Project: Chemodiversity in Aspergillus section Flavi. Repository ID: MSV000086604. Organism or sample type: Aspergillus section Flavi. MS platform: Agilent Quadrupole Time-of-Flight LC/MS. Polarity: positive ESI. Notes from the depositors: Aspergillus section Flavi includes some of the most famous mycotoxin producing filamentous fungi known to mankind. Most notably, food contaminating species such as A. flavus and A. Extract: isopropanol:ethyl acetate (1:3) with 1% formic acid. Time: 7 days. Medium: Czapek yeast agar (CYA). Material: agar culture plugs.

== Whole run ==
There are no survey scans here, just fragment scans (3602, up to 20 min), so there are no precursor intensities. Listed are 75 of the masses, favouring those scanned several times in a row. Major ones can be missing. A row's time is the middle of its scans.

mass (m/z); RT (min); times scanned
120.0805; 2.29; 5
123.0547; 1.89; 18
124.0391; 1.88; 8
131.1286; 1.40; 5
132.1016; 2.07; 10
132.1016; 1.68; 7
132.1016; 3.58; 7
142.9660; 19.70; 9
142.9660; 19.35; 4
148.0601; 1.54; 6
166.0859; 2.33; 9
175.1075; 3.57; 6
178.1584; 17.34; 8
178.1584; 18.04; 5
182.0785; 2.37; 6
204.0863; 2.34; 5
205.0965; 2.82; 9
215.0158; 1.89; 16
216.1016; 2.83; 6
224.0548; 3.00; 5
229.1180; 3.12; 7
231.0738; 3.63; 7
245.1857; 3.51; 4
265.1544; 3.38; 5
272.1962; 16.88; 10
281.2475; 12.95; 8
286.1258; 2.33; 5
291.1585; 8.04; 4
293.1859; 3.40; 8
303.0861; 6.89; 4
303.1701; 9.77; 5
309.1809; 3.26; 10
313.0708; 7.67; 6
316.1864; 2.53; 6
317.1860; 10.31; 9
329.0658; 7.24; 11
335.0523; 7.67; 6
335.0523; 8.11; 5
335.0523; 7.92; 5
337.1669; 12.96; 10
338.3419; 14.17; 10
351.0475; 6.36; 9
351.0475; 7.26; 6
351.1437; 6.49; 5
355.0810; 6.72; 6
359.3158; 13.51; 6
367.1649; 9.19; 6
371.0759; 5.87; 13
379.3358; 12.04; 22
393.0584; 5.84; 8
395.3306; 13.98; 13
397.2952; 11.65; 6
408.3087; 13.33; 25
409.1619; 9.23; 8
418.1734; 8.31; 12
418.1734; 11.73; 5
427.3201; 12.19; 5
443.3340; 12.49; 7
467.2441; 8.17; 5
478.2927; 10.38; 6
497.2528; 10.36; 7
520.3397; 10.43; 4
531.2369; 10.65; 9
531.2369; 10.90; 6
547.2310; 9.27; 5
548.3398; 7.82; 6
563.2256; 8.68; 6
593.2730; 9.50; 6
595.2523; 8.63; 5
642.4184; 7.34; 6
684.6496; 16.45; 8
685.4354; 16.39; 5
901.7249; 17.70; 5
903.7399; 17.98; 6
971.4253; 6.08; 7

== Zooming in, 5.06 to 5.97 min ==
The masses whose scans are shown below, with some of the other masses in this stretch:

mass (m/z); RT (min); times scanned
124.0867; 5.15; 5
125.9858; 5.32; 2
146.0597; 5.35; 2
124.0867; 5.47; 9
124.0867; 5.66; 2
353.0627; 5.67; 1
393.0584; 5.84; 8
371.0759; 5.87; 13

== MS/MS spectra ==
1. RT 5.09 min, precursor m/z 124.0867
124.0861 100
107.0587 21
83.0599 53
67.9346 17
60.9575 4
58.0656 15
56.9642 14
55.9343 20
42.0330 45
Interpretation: The ion is C6H10N3+. This scan alone may not settle the call. Estimated probability 0.96.
Annotated peaks: 42.0330: C2H4N+ loss of C4H6N2; 58.0656: C3H8N+ loss of C3H2N2; 83.0599: C4H7N2+ loss of C2H3N; 124.0861: C6H10N3+ (precursor)

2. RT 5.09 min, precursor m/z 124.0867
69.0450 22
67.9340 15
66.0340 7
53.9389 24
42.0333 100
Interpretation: C6H10N3+; most likely C6H9N3 as [M+H]+. No structure assigned. Estimated probability 0.94.
Possible structures for C6H9N3 [M+H]+ (probability): 2,4,6-trimethyl-1,3,5-triazine, Cc1nc(C)nc(C)n1: 17%; 2-amino-4,6-dimethylpyrimidine, Cc1cc(C)nc(N)n1: 5%; Cyanomethine, Cc1cc(N)nc(C)n1: 4%; none of these: 74%
Annotated peaks: 42.0333: C2H4N+ loss of C4H6N2; 66.0340: C4H4N+ loss of C2H6N2; 69.0450: C3H5N2+ loss of C3H5N

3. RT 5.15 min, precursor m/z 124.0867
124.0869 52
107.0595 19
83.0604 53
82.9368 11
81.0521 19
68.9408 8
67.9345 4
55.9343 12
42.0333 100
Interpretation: The ion is C6H10N3+. Estimated probability 1.00.
Annotated peaks: 42.0333: C2H4N+ loss of C4H6N2; 83.0604: C4H7N2+ loss of C2H3N; 107.0595: C6H7N2+ loss of NH3; 124.0869: C6H10N3+ (precursor)

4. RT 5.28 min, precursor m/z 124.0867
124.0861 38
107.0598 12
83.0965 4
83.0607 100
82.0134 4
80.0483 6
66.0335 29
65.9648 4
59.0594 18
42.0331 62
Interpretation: The ion is C6H10N3+. Estimated probability 1.00.
Annotated peaks: 42.0331: C2H4N+ loss of C4H6N2; 59.0594: C2H7N2+ loss of C4H3N; 66.0335: C4H4N+ loss of C2H6N2; 80.0483: C5H6N+ loss of CH4N2; 83.0607: C4H7N2+ loss of C2H3N; 107.0598: C6H7N2+ loss of NH3; 124.0861: C6H10N3+ (precursor)

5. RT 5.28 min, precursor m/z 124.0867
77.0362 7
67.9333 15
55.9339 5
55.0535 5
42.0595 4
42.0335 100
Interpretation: C6H10N3+; most likely C6H9N3 as [M+H]+. No structure assigned. Estimated probability 0.96.
Possible structures for C6H9N3 [M+H]+ (probability): 2,4,6-trimethyl-1,3,5-triazine, Cc1nc(C)nc(C)n1: 18%; 2-amino-4,6-dimethylpyrimidine, Cc1cc(C)nc(N)n1: 5%; Cyanomethine, Cc1cc(N)nc(C)n1: 4%; none of these: 73%
Annotated peaks: 42.0335: C2H4N+ loss of C4H6N2; 55.0535: C4H7+ loss of C2H3N3

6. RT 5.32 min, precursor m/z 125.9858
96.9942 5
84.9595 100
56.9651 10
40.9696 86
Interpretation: Likely inorganic or metal-containing ion. Estimated probability 0.80.

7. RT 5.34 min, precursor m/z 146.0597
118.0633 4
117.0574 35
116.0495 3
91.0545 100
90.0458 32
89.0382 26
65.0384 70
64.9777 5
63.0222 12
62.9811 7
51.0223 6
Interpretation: The ion is C9H8NO+. Estimated probability 0.99.
Annotated peaks: 51.0223: C4H3+ loss of C5H5NO; 63.0222: C5H3+ loss of C4H5NO; 65.0384: C5H5+ loss of C4H3NO; 89.0382: C7H5+ loss of C2H3NO; 90.0458: C7H6+•; 91.0545: C7H7+ loss of C2HNO; 117.0574: C8H7N+•

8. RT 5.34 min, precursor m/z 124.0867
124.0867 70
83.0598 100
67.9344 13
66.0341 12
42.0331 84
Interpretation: The ion is C6H10N3+. Estimated probability 1.00.
Annotated peaks: 42.0331: C2H4N+ loss of C4H6N2; 66.0341: C4H4N+ loss of C2H6N2; 83.0598: C4H7N2+ loss of C2H3N; 124.0867: C6H10N3+ (precursor)

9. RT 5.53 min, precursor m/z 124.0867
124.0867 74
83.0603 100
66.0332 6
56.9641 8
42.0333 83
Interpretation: The ion is C6H10N3+. Estimated probability 0.98.
Annotated peaks: 42.0333: C2H4N+ loss of C4H6N2; 66.0332: C4H4N+ loss of C2H6N2; 83.0603: C4H7N2+ loss of C2H3N; 124.0867: C6H10N3+ (precursor)

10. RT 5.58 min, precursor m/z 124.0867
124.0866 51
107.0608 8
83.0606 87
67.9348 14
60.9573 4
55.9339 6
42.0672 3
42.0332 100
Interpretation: The ion is C6H10N3+. Estimated probability 1.00.
Annotated peaks: 42.0332: C2H4N+ loss of C4H6N2; 83.0606: C4H7N2+ loss of C2H3N; 107.0608: C6H7N2+ loss of NH3; 124.0866: C6H10N3+ (precursor)

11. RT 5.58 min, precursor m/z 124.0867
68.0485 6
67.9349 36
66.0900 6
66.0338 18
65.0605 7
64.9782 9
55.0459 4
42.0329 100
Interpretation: C6H10N3+; most likely C6H9N3 as [M+H]+. No structure assigned. Estimated probability 0.96.
Possible structures for C6H9N3 [M+H]+ (probability): 2,4,6-trimethyl-1,3,5-triazine, Cc1nc(C)nc(C)n1: 18%; 2-amino-4,6-dimethylpyrimidine, Cc1cc(C)nc(N)n1: 5%; Cyanomethine, Cc1cc(N)nc(C)n1: 4%; none of these: 73%
Annotated peaks: 42.0329: C2H4N+ loss of C4H6N2; 66.0338: C4H4N+ loss of C2H6N2; 68.0485: C4H6N+ loss of C2H4N2

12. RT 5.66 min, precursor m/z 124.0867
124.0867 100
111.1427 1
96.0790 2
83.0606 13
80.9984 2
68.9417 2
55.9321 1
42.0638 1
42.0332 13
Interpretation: The ion is C6H10N3+. Estimated probability 1.00. Class: Organonitrogen compounds.
Annotated peaks: 42.0332: C2H4N+ loss of C4H6N2; 83.0606: C4H7N2+ loss of C2H3N; 124.0867: C6H10N3+ (precursor)

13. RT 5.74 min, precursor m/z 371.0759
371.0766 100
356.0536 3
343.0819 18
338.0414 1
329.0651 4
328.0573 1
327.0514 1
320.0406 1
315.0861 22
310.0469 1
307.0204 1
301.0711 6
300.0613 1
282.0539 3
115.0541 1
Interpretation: C19H15O8+; most likely C19H14O8 as [M+H]+. No structure assigned. Estimated probability 0.97.
Possible structures for C19H14O8 [M+H]+ (probability): COc1ccc(O)c2c(=O)c3c(OC)cc4c(c3oc12)C1(O)C=COC1O4 (in silico): 13%; COc1cc(O)c2c(=O)c3c(OC)cc4c(c3oc2c1)C1(O)C=COC1O4 (in silico): 4%; Stemonone, COc1cc(O)c2c(=O)c3c(oc2c1)c(=O)oc1cc(OC)c(OC)cc13: 3%; none of these: 80%
Annotated peaks: 115.0541: C9H7+; 301.0711: C16H13O6+ loss of C3H2O2; 315.0861: C17H15O6+ loss of C2O2; 329.0651: C17H13O7+ loss of C2H2O; 343.0819: C18H15O7+ loss of CO; 356.0536: C18H12O8+•; 371.0766: C19H15O8+ (precursor)

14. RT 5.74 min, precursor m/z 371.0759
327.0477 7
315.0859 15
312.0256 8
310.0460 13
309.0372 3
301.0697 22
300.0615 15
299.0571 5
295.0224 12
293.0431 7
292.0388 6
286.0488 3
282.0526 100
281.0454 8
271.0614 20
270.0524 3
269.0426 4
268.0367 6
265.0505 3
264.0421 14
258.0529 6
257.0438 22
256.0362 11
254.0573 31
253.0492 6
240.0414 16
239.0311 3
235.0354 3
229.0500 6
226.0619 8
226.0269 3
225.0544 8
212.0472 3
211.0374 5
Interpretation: C19H15O8+; most likely C19H14O8 as [M+H]+. No structure assigned. Estimated probability 0.98.
Annotated peaks: 211.0374: C13H7O3+; 225.0544: C14H9O3+; 229.0500: C13H9O4+; 240.0414: C14H8O4+•; 253.0492: C15H9O4+; 254.0573: C15H10O4+•; 256.0362: C14H8O5+•; 257.0438: C14H9O5+; 282.0526: C16H10O5+•; 293.0431: C17H9O5+ loss of C2H6O3; 300.0615: C16H12O6+•; 301.0697: C16H13O6+ loss of C3H2O2; 310.0460: C17H10O6+•; 315.0859: C17H15O6+ loss of C2O2; 327.0477: C17H11O7+ loss of C2H4O

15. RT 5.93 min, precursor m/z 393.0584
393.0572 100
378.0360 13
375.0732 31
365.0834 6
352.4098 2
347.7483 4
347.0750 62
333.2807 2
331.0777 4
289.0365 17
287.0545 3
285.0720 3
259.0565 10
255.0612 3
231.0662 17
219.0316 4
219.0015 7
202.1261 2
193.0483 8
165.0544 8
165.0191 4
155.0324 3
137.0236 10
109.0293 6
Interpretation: Comes out with scan 13, and together they fit one molecule, C19H14O8, as [M+H]+ there and [M+Na]+ here. That would make the ion C19H14NaO8+.

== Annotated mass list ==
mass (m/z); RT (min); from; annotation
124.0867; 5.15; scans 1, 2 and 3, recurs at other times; probably C6H9N3 [M+H]+ (perhaps background, or a peak's tail)
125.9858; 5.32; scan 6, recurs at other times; probably an inorganic or metal-containing ion (perhaps background, or a peak's tail)
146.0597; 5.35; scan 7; C9H8NO+
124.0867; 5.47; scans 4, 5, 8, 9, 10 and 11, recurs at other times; probably C6H9N3 [M+H]+ (perhaps background, or a peak's tail)
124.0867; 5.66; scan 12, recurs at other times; C6H10N3+ (perhaps background, or a peak's tail)
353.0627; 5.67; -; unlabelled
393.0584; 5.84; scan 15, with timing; probably [M+Na]+ of the molecule that gives 371.0759 (C19H14O8)
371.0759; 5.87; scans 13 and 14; probably C19H14O8 [M+H]+

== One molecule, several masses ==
- At 5.87 min, 2 masses probably come from one molecule, C19H14O8: 371.0759 [M+H]+ and 393.0584 [M+Na]+.